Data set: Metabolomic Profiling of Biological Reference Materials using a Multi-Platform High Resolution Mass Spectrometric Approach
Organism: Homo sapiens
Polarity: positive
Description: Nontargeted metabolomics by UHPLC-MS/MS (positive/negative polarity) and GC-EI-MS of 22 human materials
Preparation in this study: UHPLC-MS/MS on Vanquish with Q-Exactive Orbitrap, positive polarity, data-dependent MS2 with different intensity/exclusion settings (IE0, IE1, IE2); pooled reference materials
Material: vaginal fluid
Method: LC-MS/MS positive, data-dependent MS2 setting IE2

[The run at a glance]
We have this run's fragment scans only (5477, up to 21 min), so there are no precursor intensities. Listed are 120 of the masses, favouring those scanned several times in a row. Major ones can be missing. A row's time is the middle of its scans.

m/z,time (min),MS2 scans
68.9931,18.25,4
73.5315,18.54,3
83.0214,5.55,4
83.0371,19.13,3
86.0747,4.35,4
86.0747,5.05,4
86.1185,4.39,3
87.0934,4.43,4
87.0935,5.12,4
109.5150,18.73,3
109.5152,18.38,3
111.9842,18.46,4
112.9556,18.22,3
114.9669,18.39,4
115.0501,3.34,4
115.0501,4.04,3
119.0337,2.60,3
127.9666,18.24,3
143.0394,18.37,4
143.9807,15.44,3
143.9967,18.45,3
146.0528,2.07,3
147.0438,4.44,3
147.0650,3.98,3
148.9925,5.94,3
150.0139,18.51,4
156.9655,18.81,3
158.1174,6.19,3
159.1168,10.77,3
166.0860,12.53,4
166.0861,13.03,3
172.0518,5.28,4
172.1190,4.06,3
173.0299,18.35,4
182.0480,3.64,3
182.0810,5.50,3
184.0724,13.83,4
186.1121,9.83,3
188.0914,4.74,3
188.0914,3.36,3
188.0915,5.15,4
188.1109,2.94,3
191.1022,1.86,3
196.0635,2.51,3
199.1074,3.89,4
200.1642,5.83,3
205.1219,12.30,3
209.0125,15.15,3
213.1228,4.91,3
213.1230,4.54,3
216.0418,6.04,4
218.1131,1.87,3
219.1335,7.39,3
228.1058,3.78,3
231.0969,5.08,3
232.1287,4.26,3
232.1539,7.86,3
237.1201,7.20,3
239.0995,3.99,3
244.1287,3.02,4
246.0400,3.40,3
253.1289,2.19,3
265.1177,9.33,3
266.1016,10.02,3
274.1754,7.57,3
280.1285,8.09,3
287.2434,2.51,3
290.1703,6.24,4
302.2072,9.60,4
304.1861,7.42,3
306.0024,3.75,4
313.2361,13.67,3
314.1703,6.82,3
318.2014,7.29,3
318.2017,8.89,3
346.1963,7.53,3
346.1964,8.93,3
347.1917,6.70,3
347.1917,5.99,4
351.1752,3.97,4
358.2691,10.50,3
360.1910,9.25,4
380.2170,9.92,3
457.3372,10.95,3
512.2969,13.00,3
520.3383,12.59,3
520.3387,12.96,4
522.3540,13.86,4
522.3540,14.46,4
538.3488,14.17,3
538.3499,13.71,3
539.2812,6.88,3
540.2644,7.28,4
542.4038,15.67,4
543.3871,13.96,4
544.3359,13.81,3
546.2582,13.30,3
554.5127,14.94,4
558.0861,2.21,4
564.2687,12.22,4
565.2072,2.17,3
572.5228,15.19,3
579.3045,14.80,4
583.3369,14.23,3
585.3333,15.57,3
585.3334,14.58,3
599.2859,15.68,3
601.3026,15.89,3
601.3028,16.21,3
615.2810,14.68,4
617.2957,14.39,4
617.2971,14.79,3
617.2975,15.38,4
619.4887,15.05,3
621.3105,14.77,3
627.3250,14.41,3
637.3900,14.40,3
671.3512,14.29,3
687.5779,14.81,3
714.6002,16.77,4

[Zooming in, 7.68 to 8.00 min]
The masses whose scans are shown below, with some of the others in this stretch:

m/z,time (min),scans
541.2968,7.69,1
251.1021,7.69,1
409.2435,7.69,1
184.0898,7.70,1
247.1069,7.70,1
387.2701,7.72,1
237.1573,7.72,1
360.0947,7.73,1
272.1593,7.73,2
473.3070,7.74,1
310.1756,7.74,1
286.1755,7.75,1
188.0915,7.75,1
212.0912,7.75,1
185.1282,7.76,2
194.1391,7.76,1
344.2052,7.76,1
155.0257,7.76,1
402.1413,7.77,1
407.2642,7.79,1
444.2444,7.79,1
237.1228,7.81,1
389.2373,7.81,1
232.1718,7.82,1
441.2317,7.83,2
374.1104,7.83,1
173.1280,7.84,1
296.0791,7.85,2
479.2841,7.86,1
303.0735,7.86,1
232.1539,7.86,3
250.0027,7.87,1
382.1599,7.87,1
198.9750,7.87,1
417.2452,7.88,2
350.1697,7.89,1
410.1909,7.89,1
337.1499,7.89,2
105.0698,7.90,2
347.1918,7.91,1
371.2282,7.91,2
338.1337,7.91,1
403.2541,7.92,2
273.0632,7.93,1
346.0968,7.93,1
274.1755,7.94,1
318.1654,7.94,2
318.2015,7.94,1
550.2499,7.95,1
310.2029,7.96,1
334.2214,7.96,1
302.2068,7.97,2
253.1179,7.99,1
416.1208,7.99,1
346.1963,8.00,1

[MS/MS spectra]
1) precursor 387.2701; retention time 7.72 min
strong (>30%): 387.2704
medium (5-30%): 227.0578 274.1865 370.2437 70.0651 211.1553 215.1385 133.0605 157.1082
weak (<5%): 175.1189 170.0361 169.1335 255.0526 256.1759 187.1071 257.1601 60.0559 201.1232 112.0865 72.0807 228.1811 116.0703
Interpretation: Ion C17H35N6O4+, likely [M+H]+ of C17H34N6O4; structure open.
Ranked candidates for C17H34N6O4 [M+H]+:
0.21 Arg-Val-Ile, CCC(C)C(NC(=O)C(NC(=O)C(N)CCCN=C(N)N)C(C)C)C(=O)O
0.05 Arg-Val-Leu, CC(C)CC(NC(=O)C(NC(=O)C(N)CCCN=C(N)N)C(C)C)C(=O)O
0.74 not listed
Assigned peaks:
387.2704: C17H35N6O4+ precursor
370.2437: C17H32N5O4+
274.1865: C11H24N5O3+
257.1601: C11H21N4O3+
256.1759: C11H22N5O2+
228.1811: C10H22N5O+
215.1385: C10H19N2O3+
211.1553: C10H19N4O+
201.1232: C9H17N2O3+
187.1071: C8H15N2O3+
175.1189: C6H15N4O2+
170.0361: C11H6O2+•
169.1335: C9H17N2O+
157.1082: C6H13N4O+
133.0605: C4H9N2O3+
116.0703: C5H10NO2+
112.0865: C5H10N3+
72.0807: C4H10N+
70.0651: C4H8N+

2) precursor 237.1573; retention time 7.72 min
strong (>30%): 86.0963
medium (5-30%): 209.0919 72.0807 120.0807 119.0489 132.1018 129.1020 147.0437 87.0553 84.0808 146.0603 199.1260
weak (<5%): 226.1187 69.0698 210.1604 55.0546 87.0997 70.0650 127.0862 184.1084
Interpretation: By mass alone: 132.1018 C6H14NO2+, 129.1020 C6H13N2O+, 87.0553 C3H7N2O+, 86.0963 C5H12N+, 84.0808 C5H10N+, 72.0807 C4H10N+. Commonly read as 86.0963 (leucine or isoleucine immonium), though other structures fit. Formula: undetermined. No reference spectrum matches.

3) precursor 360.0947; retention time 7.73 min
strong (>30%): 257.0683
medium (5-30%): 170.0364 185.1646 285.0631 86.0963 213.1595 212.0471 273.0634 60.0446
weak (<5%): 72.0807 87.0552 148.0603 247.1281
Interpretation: Ion C14H19ClN3O6+, likely [M+H]+ of C14H18ClN3O6; structure open. Class: Carboxylic acids and derivatives.
Ranked candidates for C14H18ClN3O6 [M+H]+:
0.20 NC(CO)C(=O)NC(Cc1ccc(O)c(Cl)c1)C(=O)NCC(=O)O (in silico)
0.80 not listed
Assigned peaks:
285.0631: C12H14ClN2O4+
273.0634: C11H14ClN2O4+
257.0683: C11H14ClN2O3+
212.0471: C10H11ClNO2+
170.0364: C8H9ClNO+
87.0552: C3H7N2O+
86.0963: C5H12N+
72.0807: C4H10N+
60.0446: C2H6NO+

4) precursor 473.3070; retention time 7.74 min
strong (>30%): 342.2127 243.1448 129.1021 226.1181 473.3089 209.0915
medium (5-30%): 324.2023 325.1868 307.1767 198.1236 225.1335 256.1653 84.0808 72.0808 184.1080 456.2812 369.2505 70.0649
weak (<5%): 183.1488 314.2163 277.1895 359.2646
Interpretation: Ion C21H41N6O6+, likely [M+H]+ of C21H40N6O6; structure open.
Assigned peaks:
473.3089: C21H41N6O6+ precursor
456.2812: C21H38N5O6+
342.2127: C15H28N5O4+
325.1868: C15H25N4O4+
324.2023: C15H26N5O3+
307.1767: C17H25NO4+•
256.1653: C12H22N3O3+
243.1448: C10H19N4O3+
226.1181: C10H16N3O3+
209.0915: C10H13N2O3+
198.1236: C9H16N3O2+
184.1080: C8H14N3O2+
183.1488: C10H19N2O+
129.1021: C6H13N2O+
84.0808: C5H10N+
72.0808: C4H10N+
70.0649: C4H8N+

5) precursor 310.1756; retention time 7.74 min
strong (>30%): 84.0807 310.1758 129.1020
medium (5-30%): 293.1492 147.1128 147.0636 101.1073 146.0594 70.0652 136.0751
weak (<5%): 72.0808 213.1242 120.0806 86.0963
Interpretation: The ion is C15H24N3O4+.
Assigned peaks:
310.1758: C15H24N3O4+ precursor
293.1492: C15H21N2O4+
147.1128: C6H15N2O2+
146.0594: C9H8NO+
136.0751: C8H10NO+
129.1020: C6H13N2O+
101.1073: C5H13N2+
84.0807: C5H10N+
72.0808: C4H10N+
70.0652: C4H8N+

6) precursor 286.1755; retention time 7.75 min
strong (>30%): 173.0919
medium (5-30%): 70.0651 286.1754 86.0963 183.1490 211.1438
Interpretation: [M+H]+ of C13H23N3O4; a weak lead is Ile-Pro-Gly, CCC(C)C(N)C(=O)N1CCCC1C(=O)NCC(=O)O or something close to it.
Assigned peaks:
286.1754: C13H24N3O4+ precursor
211.1438: C11H19N2O2+
183.1490: C10H19N2O+
173.0919: C7H13N2O3+
86.0963: C5H12N+
70.0651: C4H8N+

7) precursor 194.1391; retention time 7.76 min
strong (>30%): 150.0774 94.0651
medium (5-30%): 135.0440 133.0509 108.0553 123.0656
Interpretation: By mass alone: 150.0774 C6H8N5+, 108.0553 C5H6N3+. Formula candidates: C9H16N5+, score 0.37. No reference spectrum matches.

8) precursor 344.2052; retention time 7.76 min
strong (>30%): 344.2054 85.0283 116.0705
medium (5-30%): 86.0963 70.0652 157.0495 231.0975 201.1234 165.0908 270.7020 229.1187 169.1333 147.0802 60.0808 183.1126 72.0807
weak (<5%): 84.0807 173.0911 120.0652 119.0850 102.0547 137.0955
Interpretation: acylcarnitine; CAR 10:2;O2; C17H29NO6; [M+H]+. The places of the oxygens and of any double bond are not determined.
Assigned peaks:
344.2054: C17H30NO6+ precursor
165.0908: C10H13O2+
157.0495: C7H9O4+
147.0802: C10H11O+
137.0955: C9H13O+
120.0652: C4H10NO3+
119.0850: C9H11+
116.0705: C5H10NO2+
102.0547: C4H8NO2+
86.0963: C5H12N+
85.0283: C4H5O2+
84.0807: C5H10N+
72.0807: C4H10N+
70.0652: C4H8N+
60.0808: C3H10N+

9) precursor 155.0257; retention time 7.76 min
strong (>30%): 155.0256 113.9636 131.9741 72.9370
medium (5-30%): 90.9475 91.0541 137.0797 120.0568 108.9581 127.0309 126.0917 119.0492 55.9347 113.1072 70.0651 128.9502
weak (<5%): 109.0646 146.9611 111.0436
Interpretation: Reads as inorganic or metal-containing ion.

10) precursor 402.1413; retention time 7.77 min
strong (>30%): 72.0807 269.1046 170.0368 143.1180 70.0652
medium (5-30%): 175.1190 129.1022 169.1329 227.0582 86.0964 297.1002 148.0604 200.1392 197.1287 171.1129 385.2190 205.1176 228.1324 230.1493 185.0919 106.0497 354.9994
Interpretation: Best ion formula, uncertain: C17H25ClN3O6+.
Assigned peaks:
297.1002: C14H18ClN2O3+
269.1046: C13H18ClN2O2+
230.1493: C10H20N3O3+
227.0582: C10H12ClN2O2+
205.1176: C8H17N2O4+
200.1392: C9H18N3O2+
197.1287: C10H17N2O2+
185.0919: C8H13N2O3+
171.1129: C8H15N2O2+
170.0368: C8H9ClNO+
169.1329: C9H17N2O+
148.0604: C5H10NO4+
143.1180: C7H15N2O+
129.1022: C6H13N2O+
106.0497: C3H8NO3+
86.0964: C5H12N+
72.0807: C4H10N+
70.0652: C4H8N+

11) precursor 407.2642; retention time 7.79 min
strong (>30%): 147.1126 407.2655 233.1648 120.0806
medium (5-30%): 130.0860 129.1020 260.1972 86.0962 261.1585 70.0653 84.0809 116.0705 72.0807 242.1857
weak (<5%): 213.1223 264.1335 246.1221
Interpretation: Ion C21H35N4O4+, likely [M+H]+ of C21H34N4O4; structure open.
Ranked candidates for C21H34N4O4 [M+H]+:
0.19 phenylalanylleucyllysine, CC(C)CC(NC(=O)C(N)Cc1ccccc1)C(=O)NC(CCCCN)C(=O)O
0.13 FIK, CCC(C)C(NC(=O)C(N)Cc1ccccc1)C(=O)NC(CCCCN)C(=O)O
0.03 leucylphenylalanyllysine, CC(C)CC(N)C(=O)NC(Cc1ccccc1)C(=O)NC(CCCCN)C(=O)O
0.65 not listed
Assigned peaks:
407.2655: C21H35N4O4+ precursor
264.1335: C13H18N3O3+
261.1585: C15H21N2O2+
260.1972: C12H26N3O3+
242.1857: C12H24N3O2+
233.1648: C14H21N2O+
213.1223: C10H17N2O3+
147.1126: C6H15N2O2+
130.0860: C6H12NO2+
129.1020: C6H13N2O+
120.0806: C8H10N+
116.0705: C5H10NO2+
86.0962: C5H12N+
84.0809: C5H10N+
72.0807: C4H10N+
70.0653: C4H8N+

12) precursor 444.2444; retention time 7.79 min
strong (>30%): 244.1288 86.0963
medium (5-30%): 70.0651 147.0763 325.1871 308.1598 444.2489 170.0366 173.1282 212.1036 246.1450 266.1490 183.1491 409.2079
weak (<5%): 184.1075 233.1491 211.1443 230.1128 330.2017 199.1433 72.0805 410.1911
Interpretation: Ion C19H34N5O7+, likely [M+H]+ of C19H33N5O7; structure open.
Assigned peaks:
444.2489: C19H34N5O7+ precursor
409.2079: C19H29N4O6+
325.1871: C15H25N4O4+
308.1598: C15H22N3O4+
266.1490: C13H20N3O3+
246.1450: C10H20N3O4+
244.1288: C10H18N3O4+
233.1491: C10H21N2O4+
211.1443: C11H19N2O2+
184.1075: C8H14N3O2+
183.1491: C10H19N2O+
173.1282: C8H17N2O2+
147.0763: C5H11N2O3+
86.0963: C5H12N+
70.0651: C4H8N+

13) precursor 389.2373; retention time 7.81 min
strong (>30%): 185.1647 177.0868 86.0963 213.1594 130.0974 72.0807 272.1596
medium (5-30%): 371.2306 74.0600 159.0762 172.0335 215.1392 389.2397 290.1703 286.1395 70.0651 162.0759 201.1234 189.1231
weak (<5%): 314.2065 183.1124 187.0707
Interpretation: Ion C17H33N4O6+, likely [M+H]+ of C17H32N4O6; structure open.
Assigned peaks:
389.2397: C17H33N4O6+ precursor
314.2065: C15H28N3O4+
290.1703: C12H24N3O5+
286.1395: C12H20N3O5+
272.1596: C12H22N3O4+
215.1392: C10H19N2O3+
213.1594: C11H21N2O2+
201.1234: C9H17N2O3+
189.1231: C8H17N2O3+
187.0707: C7H11N2O4+
185.1647: C10H21N2O+
183.1124: C9H15N2O2+
177.0868: C6H13N2O4+
162.0759: C6H12NO4+
159.0762: C6H11N2O3+
130.0974: C5H12N3O+
86.0963: C5H12N+
74.0600: C3H8NO+
72.0807: C4H10N+
70.0651: C4H8N+

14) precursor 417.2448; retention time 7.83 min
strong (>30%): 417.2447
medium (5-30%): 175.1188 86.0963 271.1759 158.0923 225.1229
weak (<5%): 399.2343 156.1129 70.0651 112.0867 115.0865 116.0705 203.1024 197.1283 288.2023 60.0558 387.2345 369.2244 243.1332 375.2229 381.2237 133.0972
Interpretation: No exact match. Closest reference: isoleucylarginine, CCC(C)C(N)C(=O)NC(CCCN=C(N)N)C(=O)O ([M+H]+ 288.2030), shifted by +129.0426 (+C5H7NO3). Likely C17H32N6O6, observed as [M+H]+. The scaffold is a hypothesis.
Assigned peaks:
417.2447: C17H33N6O6+ precursor
399.2343: C17H31N6O5+
288.2023: C12H26N5O3+
271.1759: C12H23N4O3+
175.1188: C6H15N4O2+
158.0923: C6H12N3O2+
156.1129: C7H14N3O+
133.0972: C5H13N2O2+
116.0705: C5H10NO2+
115.0865: C5H11N2O+
112.0867: C5H10N3+
86.0963: C5H12N+
70.0651: C4H8N+

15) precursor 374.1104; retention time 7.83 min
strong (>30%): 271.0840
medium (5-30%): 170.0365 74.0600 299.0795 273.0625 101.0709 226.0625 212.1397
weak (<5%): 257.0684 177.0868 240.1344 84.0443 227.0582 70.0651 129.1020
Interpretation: Ion C15H21ClN3O6+, likely [M+H]+ of C15H20ClN3O6; structure open.
Ranked candidates for C15H20ClN3O6 [M+H]+:
0.19 CC(O)C(N)C(=O)NC(Cc1ccc(O)c(Cl)c1)C(=O)NCC(=O)O (in silico)
0.03 CC(O)C(NC(=O)C(N)Cc1ccc(O)c(Cl)c1)C(=O)NCC(=O)O (in silico)
0.78 not listed
Assigned peaks:
299.0795: C13H16ClN2O4+
273.0625: C11H14ClN2O4+
271.0840: C12H16ClN2O3+
257.0684: C11H14ClN2O3+
226.0625: C11H13ClNO2+
212.1397: C10H18N3O2+
177.0868: C6H13N2O4+
170.0365: C8H9ClNO+
101.0709: C4H9N2O+
74.0600: C3H8NO+

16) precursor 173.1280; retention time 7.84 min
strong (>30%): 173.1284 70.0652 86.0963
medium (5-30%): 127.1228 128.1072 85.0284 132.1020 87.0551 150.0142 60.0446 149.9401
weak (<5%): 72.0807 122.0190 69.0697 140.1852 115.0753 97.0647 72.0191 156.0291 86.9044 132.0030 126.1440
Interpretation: The ion is C8H17N2O2+.
Assigned peaks:
173.1284: C8H17N2O2+ precursor
132.1020: C6H14NO2+
128.1072: C7H14NO+
127.1228: C7H15N2+
115.0753: C6H11O2+
97.0647: C6H9O+
87.0551: C3H7N2O+
86.0963: C5H12N+
85.0284: C4H5O2+
72.0807: C4H10N+
70.0652: C4H8N+
69.0697: C5H9+
60.0446: C2H6NO+

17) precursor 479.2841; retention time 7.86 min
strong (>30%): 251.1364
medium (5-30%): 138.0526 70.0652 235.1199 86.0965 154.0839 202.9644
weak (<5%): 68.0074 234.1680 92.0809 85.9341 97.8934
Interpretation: The ion is C22H40N4NaO6+.
Assigned peaks:
251.1364: C11H20N2NaO3+
154.0839: C6H13NNaO2+
138.0526: C5H9NNaO2+
86.0965: C5H12N+
70.0652: C4H8N+

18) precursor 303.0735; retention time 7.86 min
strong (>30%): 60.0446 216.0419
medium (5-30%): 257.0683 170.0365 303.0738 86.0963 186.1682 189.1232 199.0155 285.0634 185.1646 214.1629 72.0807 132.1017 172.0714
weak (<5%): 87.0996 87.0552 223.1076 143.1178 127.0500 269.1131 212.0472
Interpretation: Level 3: related to the [M+H]+ ion of Ser-Tyr, NC(CO)C(=O)NC(Cc1ccc(O)cc1)C(=O)O, with +Cl -H (+33.9610 Da). Ion C12H16ClN2O5+, neutral C12H15ClN2O5. Treat the relationship as a lead only.
Assigned peaks:
303.0738: C12H16ClN2O5+ precursor
285.0634: C12H14ClN2O4+
257.0683: C11H14ClN2O3+
223.1076: C11H15N2O3+
216.0419: C9H11ClNO3+
212.0472: C10H11ClNO2+
199.0155: C9H8ClO3+
170.0365: C8H9ClNO+
87.0552: C3H7N2O+
60.0446: C2H6NO+

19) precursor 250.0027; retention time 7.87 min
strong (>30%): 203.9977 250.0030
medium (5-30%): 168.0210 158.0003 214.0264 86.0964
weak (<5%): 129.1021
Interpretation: Ion C9H10Cl2NO3+, likely [M+H]+ of C9H9Cl2NO3; structure open.
Ranked candidates for C9H9Cl2NO3 [M+H]+:
0.57 NC(Cc1cc(Cl)c(O)c(Cl)c1)C(=O)O
0.05 2-amino-3-(2,6-dichloro-4-hydroxyphenyl)propanoic acid, NC(Cc1c(Cl)cc(O)cc1Cl)C(=O)O
0.38 not listed
Assigned peaks:
250.0030: C9H10Cl2NO3+ precursor
214.0264: C9H9ClNO3+
203.9977: C8H8Cl2NO+
168.0210: C8H7ClNO+
158.0003: C6H5ClNO2+

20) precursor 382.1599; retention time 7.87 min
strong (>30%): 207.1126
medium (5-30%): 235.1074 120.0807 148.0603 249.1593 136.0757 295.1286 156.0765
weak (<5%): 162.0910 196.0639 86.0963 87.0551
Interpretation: [M+H]+ of C17H23N3O7; a weak lead is Ser-Phe-Glu, NC(CO)C(=O)NC(Cc1ccccc1)C(=O)NC(CCC(=O)O)C(=O)O or something close to it.
Assigned peaks:
295.1286: C14H19N2O5+
249.1593: C14H21N2O2+
235.1074: C12H15N2O3+
207.1126: C11H15N2O2+
162.0910: C10H12NO+
156.0765: C6H10N3O2+
148.0603: C5H10NO4+
136.0757: C8H10NO+
120.0807: C8H10N+
86.0963: C5H12N+

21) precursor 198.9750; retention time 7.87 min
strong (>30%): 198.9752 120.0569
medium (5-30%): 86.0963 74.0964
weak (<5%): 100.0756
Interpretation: Formula: undetermined. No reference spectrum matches.

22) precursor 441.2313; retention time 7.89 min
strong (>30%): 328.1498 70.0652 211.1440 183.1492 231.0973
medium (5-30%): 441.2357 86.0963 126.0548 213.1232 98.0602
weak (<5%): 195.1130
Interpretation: By mass alone: 126.0548 C6H8NO2+, 98.0602 C5H8NO+, 86.0963 C5H12N+, 70.0652 C4H8N+. Commonly read as 70.0652 (proline immonium), though other structures fit. Formula candidates: C18H34N4NaO7+, score 0.23. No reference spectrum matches.

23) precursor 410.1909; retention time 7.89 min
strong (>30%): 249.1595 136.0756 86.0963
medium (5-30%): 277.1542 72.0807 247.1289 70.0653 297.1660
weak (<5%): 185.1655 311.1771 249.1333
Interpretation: Ion C19H28N3O7+, likely [M+H]+ of C19H27N3O7; structure open. Class: Polypeptides.
Ranked candidates for C19H27N3O7 [M+H]+:
0.13 Leu-Tyr-Asp, CC(C)CC(N)C(=O)NC(Cc1ccc(O)cc1)C(=O)NC(CC(=O)O)C(=O)O
0.04 Tyr-Leu-Asp, CC(C)CC(NC(=O)C(N)Cc1ccc(O)cc1)C(=O)NC(CC(=O)O)C(=O)O
0.83 not listed
Assigned peaks:
277.1542: C15H21N2O3+
249.1595: C14H21N2O2+
249.1333: C11H21O6+
247.1289: C10H19N2O5+
185.1655: C10H21N2O+
136.0756: C8H10NO+
86.0963: C5H12N+
72.0807: C4H10N+
70.0653: C4H8N+

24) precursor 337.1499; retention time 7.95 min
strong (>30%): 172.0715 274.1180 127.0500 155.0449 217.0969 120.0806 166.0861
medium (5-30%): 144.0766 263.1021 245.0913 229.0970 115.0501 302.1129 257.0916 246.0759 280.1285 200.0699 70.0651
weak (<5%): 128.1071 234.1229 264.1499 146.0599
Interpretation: [M+H]+ of C15H20N4O5; a weak lead is Gly-Asn-Phe, NCC(=O)NC(CC(N)=O)C(=O)NC(Cc1ccccc1)C(=O)O or something close to it.
Assigned peaks:
302.1129: C15H16N3O4+
280.1285: C13H18N3O4+
274.1180: C14H16N3O3+
263.1021: C13H15N2O4+
257.0916: C14H13N2O3+
246.0759: C13H12NO4+
245.0913: C13H13N2O3+
234.1229: C12H16N3O2+
229.0970: C13H13N2O2+
217.0969: C12H13N2O2+
200.0699: C12H10NO2+
172.0715: C6H10N3O3+
166.0861: C9H12NO2+
155.0449: C6H7N2O3+
146.0599: C9H8NO+
144.0766: C5H10N3O2+
128.1071: C7H14NO+
127.0500: C5H7N2O2+
120.0806: C8H10N+
115.0501: C4H7N2O2+
70.0651: C4H8N+

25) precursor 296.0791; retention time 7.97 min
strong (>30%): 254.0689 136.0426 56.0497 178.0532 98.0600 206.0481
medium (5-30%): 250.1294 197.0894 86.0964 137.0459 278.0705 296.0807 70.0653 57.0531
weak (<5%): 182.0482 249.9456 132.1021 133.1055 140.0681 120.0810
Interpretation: Best ion formula, uncertain: C10H18NO7S+.
Assigned peaks:
296.0807: C10H18NO7S+ precursor
254.0689: C8H16NO6S+
206.0481: C7H12NO4S+
182.0482: C5H12NO4S+
178.0532: C6H12NO3S+
136.0426: C4H10NO2S+
132.1021: C6H14NO2+
98.0600: C5H8NO+
86.0964: C5H12N+
70.0653: C4H8N+
56.0497: C3H6N+

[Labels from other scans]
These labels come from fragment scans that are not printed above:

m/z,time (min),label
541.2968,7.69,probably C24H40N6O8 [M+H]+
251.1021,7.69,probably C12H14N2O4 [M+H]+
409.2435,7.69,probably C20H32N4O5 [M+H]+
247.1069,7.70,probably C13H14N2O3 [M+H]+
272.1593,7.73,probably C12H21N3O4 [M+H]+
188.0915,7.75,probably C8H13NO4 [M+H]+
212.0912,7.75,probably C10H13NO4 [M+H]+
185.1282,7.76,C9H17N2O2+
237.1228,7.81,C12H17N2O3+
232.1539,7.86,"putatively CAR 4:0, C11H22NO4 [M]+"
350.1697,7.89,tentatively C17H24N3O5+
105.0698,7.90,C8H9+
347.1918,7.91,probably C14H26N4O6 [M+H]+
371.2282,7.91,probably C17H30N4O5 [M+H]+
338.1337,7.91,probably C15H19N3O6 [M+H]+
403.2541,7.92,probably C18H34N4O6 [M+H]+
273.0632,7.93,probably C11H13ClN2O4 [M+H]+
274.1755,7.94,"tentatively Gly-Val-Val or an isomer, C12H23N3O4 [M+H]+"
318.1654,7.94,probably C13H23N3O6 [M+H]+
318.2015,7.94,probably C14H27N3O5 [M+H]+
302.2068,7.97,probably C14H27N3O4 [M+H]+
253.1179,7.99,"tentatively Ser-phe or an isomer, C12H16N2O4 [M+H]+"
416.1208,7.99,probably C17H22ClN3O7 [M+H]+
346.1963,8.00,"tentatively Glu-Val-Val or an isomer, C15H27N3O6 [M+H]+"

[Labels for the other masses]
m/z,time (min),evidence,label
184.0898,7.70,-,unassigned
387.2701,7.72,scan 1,probably C17H34N6O4 [M+H]+
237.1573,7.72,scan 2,unassigned
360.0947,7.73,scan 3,probably C14H18ClN3O6 [M+H]+
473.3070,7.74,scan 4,probably C21H40N6O6 [M+H]+
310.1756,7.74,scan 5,C15H24N3O4+
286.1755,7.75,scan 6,"tentatively Ile-Pro-Gly or an isomer, C13H23N3O4 [M+H]+"
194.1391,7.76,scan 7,unassigned
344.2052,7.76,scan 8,"CAR 10:2;O2, C17H29NO6 [M+H]+"
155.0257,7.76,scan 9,probably an inorganic or metal-containing ion
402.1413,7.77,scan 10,tentatively C17H25ClN3O6+
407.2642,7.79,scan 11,probably C21H34N4O4 [M+H]+
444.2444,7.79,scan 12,probably C19H33N5O7 [M+H]+
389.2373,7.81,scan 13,probably C17H32N4O6 [M+H]+
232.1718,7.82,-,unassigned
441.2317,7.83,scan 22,unassigned
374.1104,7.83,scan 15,probably C15H20ClN3O6 [M+H]+
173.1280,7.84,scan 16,C8H17N2O2+
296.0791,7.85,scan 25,tentatively C10H18NO7S+
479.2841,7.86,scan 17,C22H40N4NaO6+
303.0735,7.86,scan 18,probably C12H15ClN2O5 [M+H]+
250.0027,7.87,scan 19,probably C9H9Cl2NO3 [M+H]+
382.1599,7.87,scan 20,"tentatively Ser-Phe-Glu or an isomer, C17H23N3O7 [M+H]+"
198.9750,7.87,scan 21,unassigned
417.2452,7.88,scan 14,probably C17H32N6O6 [M+H]+
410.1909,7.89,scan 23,probably C19H27N3O7 [M+H]+
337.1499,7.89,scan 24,"tentatively Gly-Asn-Phe or an isomer, C15H20N4O5 [M+H]+"
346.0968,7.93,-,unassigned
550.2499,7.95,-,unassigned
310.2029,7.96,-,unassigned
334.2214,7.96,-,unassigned